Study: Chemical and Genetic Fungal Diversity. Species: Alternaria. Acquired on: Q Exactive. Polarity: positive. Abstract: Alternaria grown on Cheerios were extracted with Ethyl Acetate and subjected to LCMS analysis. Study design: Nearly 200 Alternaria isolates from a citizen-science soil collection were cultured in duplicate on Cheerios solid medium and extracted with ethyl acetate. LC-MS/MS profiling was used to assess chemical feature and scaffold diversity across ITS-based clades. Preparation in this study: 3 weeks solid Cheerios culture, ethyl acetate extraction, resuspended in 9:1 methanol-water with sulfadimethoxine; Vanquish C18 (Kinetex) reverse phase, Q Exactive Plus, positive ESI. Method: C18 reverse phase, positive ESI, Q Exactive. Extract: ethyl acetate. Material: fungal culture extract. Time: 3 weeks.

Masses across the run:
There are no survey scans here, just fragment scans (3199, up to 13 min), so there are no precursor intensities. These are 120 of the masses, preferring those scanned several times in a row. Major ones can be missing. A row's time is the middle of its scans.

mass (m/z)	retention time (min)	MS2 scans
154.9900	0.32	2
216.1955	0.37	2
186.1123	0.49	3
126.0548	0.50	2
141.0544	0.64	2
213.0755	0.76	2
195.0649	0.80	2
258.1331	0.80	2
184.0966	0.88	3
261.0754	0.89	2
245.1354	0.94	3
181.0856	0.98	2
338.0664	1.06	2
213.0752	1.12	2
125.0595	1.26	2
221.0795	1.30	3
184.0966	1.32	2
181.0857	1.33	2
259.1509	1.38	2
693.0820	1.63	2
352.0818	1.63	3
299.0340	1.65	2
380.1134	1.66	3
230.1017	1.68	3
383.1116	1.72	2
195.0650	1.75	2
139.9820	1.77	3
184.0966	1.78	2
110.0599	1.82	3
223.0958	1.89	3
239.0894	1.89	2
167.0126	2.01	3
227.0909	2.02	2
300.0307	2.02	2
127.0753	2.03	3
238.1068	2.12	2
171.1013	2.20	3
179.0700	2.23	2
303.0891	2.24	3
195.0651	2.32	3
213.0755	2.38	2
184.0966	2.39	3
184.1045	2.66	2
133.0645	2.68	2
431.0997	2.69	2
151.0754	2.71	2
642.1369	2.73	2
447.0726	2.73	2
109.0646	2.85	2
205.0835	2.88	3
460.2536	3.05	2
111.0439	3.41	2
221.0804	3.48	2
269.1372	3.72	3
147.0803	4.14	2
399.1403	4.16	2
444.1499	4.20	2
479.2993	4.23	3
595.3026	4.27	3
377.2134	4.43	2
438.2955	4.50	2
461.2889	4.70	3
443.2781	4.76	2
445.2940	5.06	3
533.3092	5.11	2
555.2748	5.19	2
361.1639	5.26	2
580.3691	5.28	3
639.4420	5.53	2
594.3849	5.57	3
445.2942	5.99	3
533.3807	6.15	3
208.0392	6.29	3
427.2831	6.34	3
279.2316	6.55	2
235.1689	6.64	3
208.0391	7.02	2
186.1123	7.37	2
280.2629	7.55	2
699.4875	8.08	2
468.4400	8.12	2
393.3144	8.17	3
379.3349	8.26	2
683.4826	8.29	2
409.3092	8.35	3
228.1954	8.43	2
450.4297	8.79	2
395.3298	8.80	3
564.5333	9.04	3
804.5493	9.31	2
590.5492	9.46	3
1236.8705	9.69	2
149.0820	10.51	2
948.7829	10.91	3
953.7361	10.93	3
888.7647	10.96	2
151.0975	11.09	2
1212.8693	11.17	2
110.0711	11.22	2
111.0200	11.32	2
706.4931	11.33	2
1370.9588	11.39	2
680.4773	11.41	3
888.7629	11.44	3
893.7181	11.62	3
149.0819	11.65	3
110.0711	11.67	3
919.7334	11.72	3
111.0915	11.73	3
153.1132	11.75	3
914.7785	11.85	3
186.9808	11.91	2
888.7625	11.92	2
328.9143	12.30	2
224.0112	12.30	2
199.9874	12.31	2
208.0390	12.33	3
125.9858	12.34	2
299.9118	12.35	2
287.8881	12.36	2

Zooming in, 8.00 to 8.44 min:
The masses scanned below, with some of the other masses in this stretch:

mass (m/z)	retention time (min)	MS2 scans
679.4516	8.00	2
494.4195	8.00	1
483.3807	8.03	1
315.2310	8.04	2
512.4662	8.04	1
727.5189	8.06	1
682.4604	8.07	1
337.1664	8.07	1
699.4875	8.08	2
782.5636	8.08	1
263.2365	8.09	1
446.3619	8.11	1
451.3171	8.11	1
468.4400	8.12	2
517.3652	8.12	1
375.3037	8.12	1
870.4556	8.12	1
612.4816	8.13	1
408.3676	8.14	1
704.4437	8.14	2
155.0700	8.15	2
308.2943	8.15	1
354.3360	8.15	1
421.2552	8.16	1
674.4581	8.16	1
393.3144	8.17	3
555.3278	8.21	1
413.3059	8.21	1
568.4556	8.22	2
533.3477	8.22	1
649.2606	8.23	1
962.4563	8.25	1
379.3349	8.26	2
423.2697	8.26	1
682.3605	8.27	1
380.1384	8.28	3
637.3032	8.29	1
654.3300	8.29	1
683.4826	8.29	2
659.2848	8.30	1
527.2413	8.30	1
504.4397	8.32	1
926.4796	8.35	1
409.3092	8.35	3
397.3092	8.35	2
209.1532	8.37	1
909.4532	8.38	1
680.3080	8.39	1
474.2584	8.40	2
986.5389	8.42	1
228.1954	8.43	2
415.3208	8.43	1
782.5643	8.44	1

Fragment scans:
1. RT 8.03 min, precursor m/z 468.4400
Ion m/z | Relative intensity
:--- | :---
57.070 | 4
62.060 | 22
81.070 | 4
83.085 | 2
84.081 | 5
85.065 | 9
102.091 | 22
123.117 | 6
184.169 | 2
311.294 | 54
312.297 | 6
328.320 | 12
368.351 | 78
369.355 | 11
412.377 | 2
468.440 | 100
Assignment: Likely CCCCCCCCCCCCCCCCCC(=O)OCCN1C(C)(C)CC(O)CC1(C)C or a close isomer (C29H57NO3, [M+H]+).
Peak formulas, by exact mass: m/z 57.070 C4H9+ | m/z 62.060 C2H8NO+ | m/z 81.070 C6H9+ | m/z 84.081 C5H10N+ | m/z 85.065 C5H9O+ | m/z 102.091 C5H12NO+ | m/z 123.117 C9H15+ | m/z 311.294 C20H39O2+ | m/z 328.320 C20H42NO2+ | m/z 368.351 C23H46NO2+ | m/z 468.440 C29H58NO3+ (precursor)

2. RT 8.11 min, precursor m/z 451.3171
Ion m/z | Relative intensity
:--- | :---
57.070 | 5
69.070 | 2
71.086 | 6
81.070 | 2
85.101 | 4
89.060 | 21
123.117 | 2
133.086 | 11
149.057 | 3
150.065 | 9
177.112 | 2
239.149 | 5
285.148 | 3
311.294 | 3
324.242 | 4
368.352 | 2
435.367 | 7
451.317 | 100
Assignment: Ion C28H44NaO3+, likely [M+Na]+ of C28H44O3; structure open.
Peak formulas, by exact mass: m/z 57.070 C4H9+ | m/z 69.070 C5H9+ | m/z 71.086 C5H11+ | m/z 81.070 C6H9+ | m/z 85.101 C6H13+ | m/z 123.117 C9H15+ | m/z 149.057 C7H10NaO2+ | m/z 311.294 C20H39O2+ | m/z 324.242 C21H33NaO+• | m/z 451.317 C28H44NaO3+ (precursor)

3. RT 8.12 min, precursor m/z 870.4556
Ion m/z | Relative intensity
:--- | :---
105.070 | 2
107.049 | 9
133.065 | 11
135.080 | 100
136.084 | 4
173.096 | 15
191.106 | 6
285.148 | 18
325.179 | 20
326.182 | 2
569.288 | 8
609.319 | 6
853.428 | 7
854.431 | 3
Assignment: Ion C54H64NO9+, likely [M+NH4]+ of C54H60O9; structure open. Likely class: Benzene and substituted derivatives.
Peak formulas, by exact mass: m/z 107.049 C7H7O+ | m/z 133.065 C9H9O+ | m/z 135.080 C9H11O+ | m/z 173.096 C12H13O+ | m/z 191.106 C12H15O2+ | m/z 285.148 C18H21O3+ | m/z 325.179 C21H25O3+ | m/z 569.288 C36H41O6+ | m/z 609.319 C39H45O6+ | m/z 853.428 C54H61O9+ (loss of NH3)
Chance of each structure for C54H60O9 [M+NH4]+: CC1(C)c2ccc(cc2)OCC(O)COc2ccc(cc2)C(C)(C)c2ccc(cc2)OCC(O)COc2ccc(cc2)C(C)(C)c2ccc(cc2)OCC(O)COc2ccc1cc2 0.16 | CC(C)(c1ccc(O)cc1)c1ccc(OCC(O)COc2ccc(C(C)(C)c3ccc(OCC(O)COc4ccc(C(C)(C)c5ccc(OCC6CO6)cc5)cc4)cc3)cc2)cc1 (in silico) 0.06 | C=C(C)c1ccccc1OCC(O)COc1ccc(C(C)(C)c2ccc(OCC(O)COc3ccc(C(C)(C)c4ccc(OCC(O)COc5ccccc5)cc4)cc3)cc2)cc1 (in silico) 0.03 | none of these 0.75

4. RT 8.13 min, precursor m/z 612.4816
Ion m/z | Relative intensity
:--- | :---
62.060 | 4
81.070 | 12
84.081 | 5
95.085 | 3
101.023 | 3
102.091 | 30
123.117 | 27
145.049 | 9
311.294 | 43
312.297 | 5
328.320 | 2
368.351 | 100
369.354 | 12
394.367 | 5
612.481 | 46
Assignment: Tentative composition C35H66NO7+.
Peak formulas, by exact mass: m/z 81.070 C6H9+ | m/z 84.081 C5H10N+ | m/z 102.091 C5H12NO+ | m/z 123.117 C9H15+ | m/z 145.049 C6H9O4+ | m/z 311.294 C20H39O2+ | m/z 368.351 C23H46NO2+ | m/z 394.367 C25H48NO2+ | m/z 612.481 C35H66NO7+ (precursor)
Chance of each structure for C35H65NO7 [M+H]+: CCCCCCCCCCCCCCCCCC(=O)OCCN1C(C)(C)CC(OC(=O)CCC(=O)OCCO)CC1(C)C (in silico) 0.20 | none of these 0.80

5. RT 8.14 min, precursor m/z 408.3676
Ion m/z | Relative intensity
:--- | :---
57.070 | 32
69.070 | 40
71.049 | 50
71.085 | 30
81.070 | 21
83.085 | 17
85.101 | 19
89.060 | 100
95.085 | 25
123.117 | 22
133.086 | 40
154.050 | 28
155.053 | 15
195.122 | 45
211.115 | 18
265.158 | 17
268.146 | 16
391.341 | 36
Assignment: Tentatively 2-[2-[2-(2-tetradecoxyethoxy)ethoxy]ethoxy]ethanol, CCCCCCCCCCCCCCOCCOCCOCCOCCO or a related isomer (C22H46O5, [M+NH4]+). Likely class: Organooxygen compounds. This scan alone may not settle the call.
Peak formulas, by exact mass: m/z 57.070 C4H9+ | m/z 69.070 C5H9+ | m/z 71.049 C4H7O+ | m/z 71.085 C5H11+ | m/z 81.070 C6H9+ | m/z 83.085 C6H11+ | m/z 85.101 C6H13+ | m/z 95.085 C7H11+ | m/z 123.117 C9H15+ | m/z 195.122 C8H19O5+ | m/z 391.341 C22H47O5+ (loss of NH3)

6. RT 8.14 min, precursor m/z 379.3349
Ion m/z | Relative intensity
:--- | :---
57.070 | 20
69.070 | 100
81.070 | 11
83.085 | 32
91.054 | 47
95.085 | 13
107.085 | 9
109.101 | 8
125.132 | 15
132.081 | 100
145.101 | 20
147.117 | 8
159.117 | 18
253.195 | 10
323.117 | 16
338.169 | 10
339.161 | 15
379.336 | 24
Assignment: Ion formula C28H43+; adduct and structure open.
Peak formulas, by exact mass: m/z 57.070 C4H9+ | m/z 69.070 C5H9+ | m/z 81.070 C6H9+ | m/z 83.085 C6H11+ | m/z 91.054 C7H7+ | m/z 95.085 C7H11+ | m/z 107.085 C8H11+ | m/z 109.101 C8H13+ | m/z 125.132 C9H17+ | m/z 145.101 C11H13+ | m/z 147.117 C11H15+ | m/z 159.117 C12H15+ | m/z 253.195 C19H25+ | m/z 379.336 C28H43+ (precursor)
Chance of each structure: Ergosterol, CC(C)C(C)C=CC(C)C1CCC2C3=CC=C4CC(O)CCC4(C)C3CCC21C as [M+H-H2O]+ 0.26 | CC(C)C(C)C=CC(C)C1CCC2C3C(O)C=C4CC(O)CCC4(C)C3CCC12C as [M+H-2H2O]+ 0.08 | CC1=C(C=CC2=CCCC3(C)C2CCC3C(C)C=CC(C)C(C)C)CC(O)CC1 as [M+H-H2O]+ 0.04 | ergosta-7,22-diene-3beta,6beta-diol, CC(C)C(C)C=CC(C)C1CCC2C3=CC(O)C4CC(O)CCC4(C)C3CCC21C as [M+H-2H2O]+ 0.03 | none of these 0.59

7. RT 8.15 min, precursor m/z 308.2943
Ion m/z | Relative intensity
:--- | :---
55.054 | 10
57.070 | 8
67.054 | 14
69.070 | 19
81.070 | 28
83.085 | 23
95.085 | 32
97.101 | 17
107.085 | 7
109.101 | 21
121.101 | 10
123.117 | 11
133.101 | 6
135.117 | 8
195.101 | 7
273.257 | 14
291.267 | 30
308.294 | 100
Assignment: Ion C20H38NO+, likely [M+H]+ of C20H37NO; structure open.
Peak formulas, by exact mass: m/z 55.054 C4H7+ | m/z 57.070 C4H9+ | m/z 67.054 C5H7+ | m/z 69.070 C5H9+ | m/z 81.070 C6H9+ | m/z 83.085 C6H11+ | m/z 95.085 C7H11+ | m/z 97.101 C7H13+ | m/z 107.085 C8H11+ | m/z 109.101 C8H13+ | m/z 121.101 C9H13+ | m/z 123.117 C9H15+ | m/z 133.101 C10H13+ | m/z 135.117 C10H15+ | m/z 273.257 C20H33+ (loss of H2O + NH3) | m/z 291.267 C20H35O+ (loss of NH3) | m/z 308.294 C20H38NO+ (precursor)

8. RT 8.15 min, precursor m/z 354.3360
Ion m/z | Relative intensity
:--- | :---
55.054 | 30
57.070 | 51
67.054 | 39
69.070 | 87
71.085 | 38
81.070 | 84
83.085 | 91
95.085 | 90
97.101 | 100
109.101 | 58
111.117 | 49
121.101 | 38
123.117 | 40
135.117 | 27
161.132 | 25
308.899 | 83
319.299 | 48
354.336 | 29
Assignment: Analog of FA 22:1 amide; mass difference +15.9949, +O. Ion C22H44NO2+, neutral C22H43NO2. The link is tentative.
Peak formulas, by exact mass: m/z 55.054 C4H7+ | m/z 57.070 C4H9+ | m/z 67.054 C5H7+ | m/z 69.070 C5H9+ | m/z 71.085 C5H11+ | m/z 81.070 C6H9+ | m/z 83.085 C6H11+ | m/z 95.085 C7H11+ | m/z 97.101 C7H13+ | m/z 109.101 C8H13+ | m/z 111.117 C8H15+ | m/z 121.101 C9H13+ | m/z 123.117 C9H15+ | m/z 135.117 C10H15+ | m/z 319.299 C22H39O+ (loss of H2O + NH3) | m/z 354.336 C22H44NO2+ (precursor)

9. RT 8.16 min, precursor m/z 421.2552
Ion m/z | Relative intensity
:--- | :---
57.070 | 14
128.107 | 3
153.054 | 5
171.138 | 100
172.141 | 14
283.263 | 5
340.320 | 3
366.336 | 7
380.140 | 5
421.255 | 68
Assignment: Fragments with one fitting formula: 171.138 C10H19O2+, 57.070 C4H9+.

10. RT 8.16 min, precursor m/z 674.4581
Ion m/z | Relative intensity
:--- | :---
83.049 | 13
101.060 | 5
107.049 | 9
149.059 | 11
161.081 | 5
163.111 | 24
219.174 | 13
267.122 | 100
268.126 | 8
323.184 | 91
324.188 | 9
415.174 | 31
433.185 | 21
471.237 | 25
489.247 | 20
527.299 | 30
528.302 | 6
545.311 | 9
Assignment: Likely CC(C)(C)c1cc(CCC(=O)OCC(CO)(CO)COC(=O)CCc2cc(C(C)(C)C)c(O)c(C(C)(C)C)c2)cc(C(C)(C)C)c1O (C39H60O8, [M+NH4]+).
Peak formulas, by exact mass: m/z 83.049 C5H7O+ | m/z 101.060 C5H9O2+ | m/z 107.049 C7H7O+ hydroxybenzyl | m/z 149.059 C9H9O2+ | m/z 161.081 C7H13O4+ | m/z 163.111 C11H15O+ | m/z 219.174 C15H23O+ | m/z 267.122 C14H19O5+ | m/z 323.184 C18H27O5+ | m/z 433.185 C23H29O8+ | m/z 489.247 C27H37O8+ | m/z 545.311 C31H45O8+
Chance of each structure for C39H60O8 [M+NH4]+: CC(C)(C)c1cc(CCC(=O)OCC(CO)(CO)COC(=O)CCc2cc(C(C)(C)C)c(O)c(C(C)(C)C)c2)cc(C(C)(C)C)c1O 0.76 | none of these 0.24

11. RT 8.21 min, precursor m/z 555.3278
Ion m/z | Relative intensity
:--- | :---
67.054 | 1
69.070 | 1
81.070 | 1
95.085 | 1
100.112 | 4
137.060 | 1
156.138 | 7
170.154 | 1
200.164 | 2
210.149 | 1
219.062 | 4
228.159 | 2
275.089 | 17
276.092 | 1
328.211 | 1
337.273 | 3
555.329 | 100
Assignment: Fragments with one fitting formula: 156.138 C9H18NO+, 137.060 C8H9O2+, 100.112 C6H14N+.

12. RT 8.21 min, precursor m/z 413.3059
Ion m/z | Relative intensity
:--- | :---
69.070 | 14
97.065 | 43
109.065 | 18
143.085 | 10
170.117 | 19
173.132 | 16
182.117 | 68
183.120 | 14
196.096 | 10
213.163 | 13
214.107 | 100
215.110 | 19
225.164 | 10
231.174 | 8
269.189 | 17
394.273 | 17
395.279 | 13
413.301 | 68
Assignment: Fragments with one fitting formula: 173.132 C13H17+, 170.117 C9H16NO2+, 143.085 C11H11+, 109.065 C7H9O+, 97.065 C6H9O+, 69.070 C5H9+.

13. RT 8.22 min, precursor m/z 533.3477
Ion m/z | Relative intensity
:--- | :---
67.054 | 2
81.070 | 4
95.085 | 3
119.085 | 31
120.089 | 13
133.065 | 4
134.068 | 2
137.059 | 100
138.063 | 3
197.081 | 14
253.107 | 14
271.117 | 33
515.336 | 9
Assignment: Tentative composition C31H49O7+.
Peak formulas, by exact mass: m/z 119.085 C9H11+ | m/z 133.065 C9H9O+ | m/z 137.059 C8H9O2+ | m/z 197.081 C10H13O4+ | m/z 253.107 C13H17O5+ | m/z 271.117 C13H19O6+ | m/z 515.336 C31H47O6+ (loss of H2O)
Chance of each structure for C31H48O7 [M+H]+: CCCCCC=CCC=CCCCCCCCC(=O)OCC(O)COC(=O)CCc1ccc(O)c(OC)c1 (in silico) 0.11 | none of these 0.89

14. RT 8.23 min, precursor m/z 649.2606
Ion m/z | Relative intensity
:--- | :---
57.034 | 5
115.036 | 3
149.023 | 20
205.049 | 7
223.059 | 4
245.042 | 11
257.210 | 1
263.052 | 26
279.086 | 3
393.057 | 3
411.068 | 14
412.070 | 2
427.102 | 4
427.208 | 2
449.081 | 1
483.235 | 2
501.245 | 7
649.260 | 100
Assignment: Ion C34H42NaO11+, likely [M+Na]+ of C34H42O11; structure open.
Peak formulas, by exact mass: m/z 57.034 C3H5O+ | m/z 115.036 C3H8NaO3+ | m/z 149.023 C8H5O3+ | m/z 205.049 C11H9O4+ | m/z 223.059 C11H11O5+ | m/z 245.042 C11H10NaO5+ | m/z 257.210 C15H29O3+ | m/z 263.052 C11H12NaO6+ | m/z 279.086 C14H15O6+ | m/z 393.057 C19H14NaO8+ | m/z 411.068 C19H16NaO9+ | m/z 427.102 C22H19O9+ | m/z 427.208 C23H32NaO6+ | m/z 483.235 C26H36NaO7+ | m/z 501.245 C26H38NaO8+ | m/z 649.260 C34H42NaO11+ (precursor)

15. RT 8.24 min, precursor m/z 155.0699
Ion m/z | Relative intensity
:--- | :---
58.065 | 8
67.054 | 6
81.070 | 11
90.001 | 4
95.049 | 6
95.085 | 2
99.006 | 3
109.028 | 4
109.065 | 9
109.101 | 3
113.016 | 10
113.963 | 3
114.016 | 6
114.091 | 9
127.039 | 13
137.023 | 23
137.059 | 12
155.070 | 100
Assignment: Ion C8H11O3+, likely [M+H]+ of C8H10O3; structure open.

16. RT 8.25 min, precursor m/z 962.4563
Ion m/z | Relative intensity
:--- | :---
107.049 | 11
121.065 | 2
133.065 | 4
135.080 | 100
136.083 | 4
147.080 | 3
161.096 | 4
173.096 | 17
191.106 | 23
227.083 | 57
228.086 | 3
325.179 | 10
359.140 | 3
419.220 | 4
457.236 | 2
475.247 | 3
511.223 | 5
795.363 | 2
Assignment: Fragments with one fitting formula: 135.080 C9H11O+, 107.049 C7H7O+.

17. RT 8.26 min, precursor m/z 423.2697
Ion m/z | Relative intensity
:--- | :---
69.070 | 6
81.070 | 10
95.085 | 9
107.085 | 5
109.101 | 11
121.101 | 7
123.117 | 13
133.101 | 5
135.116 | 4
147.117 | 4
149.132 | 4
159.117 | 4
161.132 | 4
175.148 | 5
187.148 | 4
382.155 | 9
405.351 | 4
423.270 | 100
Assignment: Fragments with one fitting formula: 161.132 C12H17+, 159.117 C12H15+, 149.132 C11H17+, 147.117 C11H15+, 135.116 C10H15+, 133.101 C10H13+, 123.117 C9H15+, 121.101 C9H13+, 109.101 C8H13+, 107.085 C8H11+, 95.085 C7H11+, 81.070 C6H9+, 69.070 C5H9+.

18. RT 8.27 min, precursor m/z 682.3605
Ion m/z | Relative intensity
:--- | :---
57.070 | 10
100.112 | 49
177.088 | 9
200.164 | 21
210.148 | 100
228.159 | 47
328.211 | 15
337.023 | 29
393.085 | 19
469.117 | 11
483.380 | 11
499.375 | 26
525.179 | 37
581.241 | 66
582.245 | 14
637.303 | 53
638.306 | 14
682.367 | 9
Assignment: Mass differences fit C2H7N to 637.303. Fragments with one fitting formula: 100.112 C6H14N+, 57.070 C4H9+.

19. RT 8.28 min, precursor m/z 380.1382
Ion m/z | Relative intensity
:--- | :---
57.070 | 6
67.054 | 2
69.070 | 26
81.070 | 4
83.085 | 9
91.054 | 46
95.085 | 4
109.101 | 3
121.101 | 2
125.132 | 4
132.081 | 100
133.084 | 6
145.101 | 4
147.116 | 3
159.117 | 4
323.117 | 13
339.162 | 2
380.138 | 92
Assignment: [M+H]+ of C24H17N3O2; best candidate, uncertain: Benzomalvin B, CN1C(=O)c2ccccc2-n2c(nc3ccccc3c2=O)C1=Cc1ccccc1.
Peak formulas, by exact mass: m/z 81.070 C6H9+ | m/z 91.054 C7H7+ | m/z 132.081 C9H10N+ | m/z 323.117 C22H15N2O+ (loss of C2H3NO) | m/z 380.138 C24H18N3O2+ (precursor)
Chance of each structure for C24H17N3O2 [M+H]+: Benzomalvin B, CN1C(=O)c2ccccc2-n2c(nc3ccccc3c2=O)C1=Cc1ccccc1 0.70 | none of these 0.30

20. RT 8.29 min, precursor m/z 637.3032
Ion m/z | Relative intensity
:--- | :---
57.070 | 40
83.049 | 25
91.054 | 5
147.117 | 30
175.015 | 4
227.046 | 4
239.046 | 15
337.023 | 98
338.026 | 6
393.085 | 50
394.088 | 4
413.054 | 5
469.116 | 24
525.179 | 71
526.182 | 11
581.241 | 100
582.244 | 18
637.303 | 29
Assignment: Tentative composition C33H51O8P2+.
Peak formulas, by exact mass: m/z 57.070 C4H9+ | m/z 83.049 C5H7O+ | m/z 91.054 C7H7+ | m/z 147.117 C11H15+ | m/z 227.046 C10H12O4P+ | m/z 239.046 C11H12O4P+ | m/z 337.023 C11H15O8P2+ | m/z 393.085 C15H23O8P2+ | m/z 413.054 C17H19O8P2+ | m/z 469.116 C21H27O8P2+ | m/z 525.179 C25H35O8P2+ | m/z 581.241 C29H43O8P2+ (loss of C4H8) | m/z 637.303 C33H51O8P2+ (precursor)

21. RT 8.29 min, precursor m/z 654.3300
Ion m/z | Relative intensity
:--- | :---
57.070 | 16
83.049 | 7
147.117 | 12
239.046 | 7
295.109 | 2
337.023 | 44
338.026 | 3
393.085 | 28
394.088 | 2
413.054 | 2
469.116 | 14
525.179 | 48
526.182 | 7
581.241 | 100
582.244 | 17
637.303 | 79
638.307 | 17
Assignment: [M+NH4]+ of C33H50O8P2; best candidate, uncertain: CC(C)(C)c1ccc(OP2(=O)OCC3(CO2)COP(=O)(Oc2ccc(C(C)(C)C)cc2C(C)(C)C)OC3)c(C(C)(C)C)c1.
Peak formulas, by exact mass: m/z 57.070 C4H9+ | m/z 83.049 C5H7O+ | m/z 147.117 C11H15+ | m/z 239.046 C11H12O4P+ | m/z 337.023 C11H15O8P2+ | m/z 393.085 C15H23O8P2+ | m/z 469.116 C21H27O8P2+ | m/z 525.179 C25H35O8P2+ | m/z 581.241 C29H43O8P2+ (loss of C4H11N) | m/z 637.303 C33H51O8P2+ (loss of NH3)
Chance of each structure for C33H50O8P2 [M+NH4]+: CC(C)(C)c1ccc(OP2(=O)OCC3(CO2)COP(=O)(Oc2ccc(C(C)(C)C)cc2C(C)(C)C)OC3)c(C(C)(C)C)c1 0.65 | none of these 0.35

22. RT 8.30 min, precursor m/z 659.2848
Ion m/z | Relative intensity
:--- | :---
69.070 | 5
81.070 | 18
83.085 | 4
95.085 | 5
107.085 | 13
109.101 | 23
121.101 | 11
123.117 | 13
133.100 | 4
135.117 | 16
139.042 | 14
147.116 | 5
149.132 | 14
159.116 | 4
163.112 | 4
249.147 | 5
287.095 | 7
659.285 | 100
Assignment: Comes out with scan 21, and the two masses fit one molecule, C33H50O8P2, as [M+NH4]+ there and [M+Na]+ here. [M+Na]+ of C33H50O8P2; best candidate, uncertain: CC(C)(C)c1ccc(OP2(=O)OCC3(CO2)COP(=O)(Oc2ccc(C(C)(C)C)cc2C(C)(C)C)OC3)c(C(C)(C)C)c1. Another ion of the same compound would help confirm this.
Peak formulas, by exact mass: m/z 69.070 C5H9+ | m/z 81.070 C6H9+ | m/z 83.085 C6H11+ | m/z 95.085 C7H11+ | m/z 107.085 C8H11+ | m/z 109.101 C8H13+ | m/z 121.101 C9H13+ | m/z 123.117 C9H15+ | m/z 133.100 C10H13+ | m/z 135.117 C10H15+ | m/z 147.116 C11H15+ | m/z 149.132 C11H17+ | m/z 159.116 C12H15+ | m/z 163.112 C11H15O+ | m/z 249.147 C15H21O3+ | m/z 659.285 C33H50NaO8P2+ (precursor)

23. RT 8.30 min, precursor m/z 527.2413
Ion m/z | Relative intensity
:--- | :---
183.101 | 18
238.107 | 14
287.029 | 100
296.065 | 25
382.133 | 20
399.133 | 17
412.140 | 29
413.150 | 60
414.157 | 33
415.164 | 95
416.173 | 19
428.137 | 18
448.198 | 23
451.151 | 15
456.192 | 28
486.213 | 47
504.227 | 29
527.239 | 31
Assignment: Ranked ion formulas (unconfirmed): C25H39N2O8S+ 0.18.

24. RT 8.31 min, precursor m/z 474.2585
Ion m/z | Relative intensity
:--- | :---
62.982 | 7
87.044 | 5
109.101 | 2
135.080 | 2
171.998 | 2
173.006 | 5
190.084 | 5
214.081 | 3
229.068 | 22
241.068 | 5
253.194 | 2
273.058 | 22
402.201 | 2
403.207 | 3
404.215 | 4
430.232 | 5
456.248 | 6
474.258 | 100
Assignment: Tentative composition C21H42NNaO7P+. The call may need more than this one scan.

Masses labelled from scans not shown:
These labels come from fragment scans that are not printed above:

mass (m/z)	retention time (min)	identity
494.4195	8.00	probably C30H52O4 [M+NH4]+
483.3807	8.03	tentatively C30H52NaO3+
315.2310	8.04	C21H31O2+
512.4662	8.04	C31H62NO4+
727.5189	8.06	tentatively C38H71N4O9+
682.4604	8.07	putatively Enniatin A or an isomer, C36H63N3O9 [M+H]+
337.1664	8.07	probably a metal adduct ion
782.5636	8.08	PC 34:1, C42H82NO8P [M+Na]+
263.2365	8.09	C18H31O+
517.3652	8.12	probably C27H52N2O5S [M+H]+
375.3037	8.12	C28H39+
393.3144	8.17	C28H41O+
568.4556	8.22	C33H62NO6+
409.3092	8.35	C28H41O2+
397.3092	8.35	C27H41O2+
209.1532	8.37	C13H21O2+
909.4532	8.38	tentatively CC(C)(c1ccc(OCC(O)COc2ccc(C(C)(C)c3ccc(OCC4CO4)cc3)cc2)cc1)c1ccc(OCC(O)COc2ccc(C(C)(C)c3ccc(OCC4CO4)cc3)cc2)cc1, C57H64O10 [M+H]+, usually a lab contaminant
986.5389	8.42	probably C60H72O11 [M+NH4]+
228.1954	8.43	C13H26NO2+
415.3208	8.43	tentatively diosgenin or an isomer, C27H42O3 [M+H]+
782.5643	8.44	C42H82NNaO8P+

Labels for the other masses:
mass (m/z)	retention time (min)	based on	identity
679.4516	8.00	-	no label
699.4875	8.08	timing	probably [M+NH4]+ of the molecule that gives 682.4604 (putatively Enniatin A or an isomer)
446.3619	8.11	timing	probably [M+NH4]+ of the molecule that gives 451.3171 (C28H44O3)
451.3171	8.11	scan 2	probably C28H44O3 [M+Na]+
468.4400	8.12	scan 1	likely CCCCCCCCCCCCCCCCCC(=O)OCCN1C(C)(C)CC(O)CC1(C)C or an isomer, C29H57NO3 [M+H]+, usually a lab contaminant
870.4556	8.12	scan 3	probably C54H60O9 [M+NH4]+
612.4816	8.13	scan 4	tentatively C35H66NO7+
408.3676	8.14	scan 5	tentatively 2-[2-[2-(2-tetradecoxyethoxy)ethoxy]ethoxy]ethanol or an isomer, C22H46O5 [M+NH4]+, usually a lab contaminant
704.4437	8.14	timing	probably [M+Na]+ of the molecule that gives 682.4604 (putatively Enniatin A or an isomer)
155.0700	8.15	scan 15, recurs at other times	probably C8H10O3 [M+H]+ (perhaps background, or a peak's tail)
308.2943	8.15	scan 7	probably C20H37NO [M+H]+
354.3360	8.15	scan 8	C22H44NO2+
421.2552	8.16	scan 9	no label
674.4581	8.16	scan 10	likely CC(C)(C)c1cc(CCC(=O)OCC(CO)(CO)COC(=O)CCc2cc(C(C)(C)C)c(O)c(C(C)(C)C)c2)cc(C(C)(C)C)c1O, C39H60O8 [M+NH4]+, usually a lab contaminant
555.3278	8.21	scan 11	no label
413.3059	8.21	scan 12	no label
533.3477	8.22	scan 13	tentatively C31H49O7+
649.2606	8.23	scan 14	probably C34H42O11 [M+Na]+
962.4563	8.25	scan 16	no label
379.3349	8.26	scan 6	C28H43+
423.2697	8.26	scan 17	no label
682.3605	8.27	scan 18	no label
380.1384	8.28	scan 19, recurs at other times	tentatively Benzomalvin B, C24H17N3O2 [M+H]+ (perhaps background, or a peak's tail)
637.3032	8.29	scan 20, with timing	probably [M+H]+ of the molecule that gives 654.3300 (C33H50O8P2), usually a lab contaminant
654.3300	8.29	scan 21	tentatively CC(C)(C)c1ccc(OP2(=O)OCC3(CO2)COP(=O)(Oc2ccc(C(C)(C)C)cc2C(C)(C)C)OC3)c(C(C)(C)C)c1, C33H50O8P2 [M+NH4]+, usually a lab contaminant
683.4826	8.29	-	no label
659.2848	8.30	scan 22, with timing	probably [M+Na]+ of the molecule that gives 654.3300 (C33H50O8P2), usually a lab contaminant
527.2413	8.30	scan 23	no label
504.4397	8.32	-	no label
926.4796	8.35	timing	probably [M+NH4]+ of the molecule that gives 909.4532 (C57H64O10), usually a lab contaminant
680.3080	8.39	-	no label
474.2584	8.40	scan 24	tentatively C21H42NNaO7P+

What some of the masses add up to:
- At 8.07 min, 3 masses probably come from one molecule, putatively Enniatin A or an isomer (C36H63N3O9): 682.4604 [M+H]+, 704.4437 [M+Na]+ and 699.4875 [M+NH4]+.
- At 8.11 min, 2 masses probably come from one molecule, C28H44O3: 451.3171 [M+Na]+ and 446.3619 [M+NH4]+.
- At 8.29 min, 3 masses probably come from one molecule, tentatively CC(C)(C)c1ccc(OP2(=O)OCC3(CO2)COP(=O)(Oc2ccc(C(C)(C)C)cc2C(C)(C)C)OC3)c(C(C)(C)C)c1 (C33H50O8P2), usually a lab contaminant: 654.3300 [M+NH4]+, 637.3032 [M+H]+ and 659.2848 [M+Na]+.
- At 8.38 min, 2 masses probably come from one molecule, tentatively CC(C)(c1ccc(OCC(O)COc2ccc(C(C)(C)c3ccc(OCC4CO4)cc3)cc2)cc1)c1ccc(OCC(O)COc2ccc(C(C)(C)c3ccc(OCC4CO4)cc3)cc2)cc1 (C57H64O10), usually a lab contaminant: 909.4532 [M+H]+ and 926.4796 [M+NH4]+.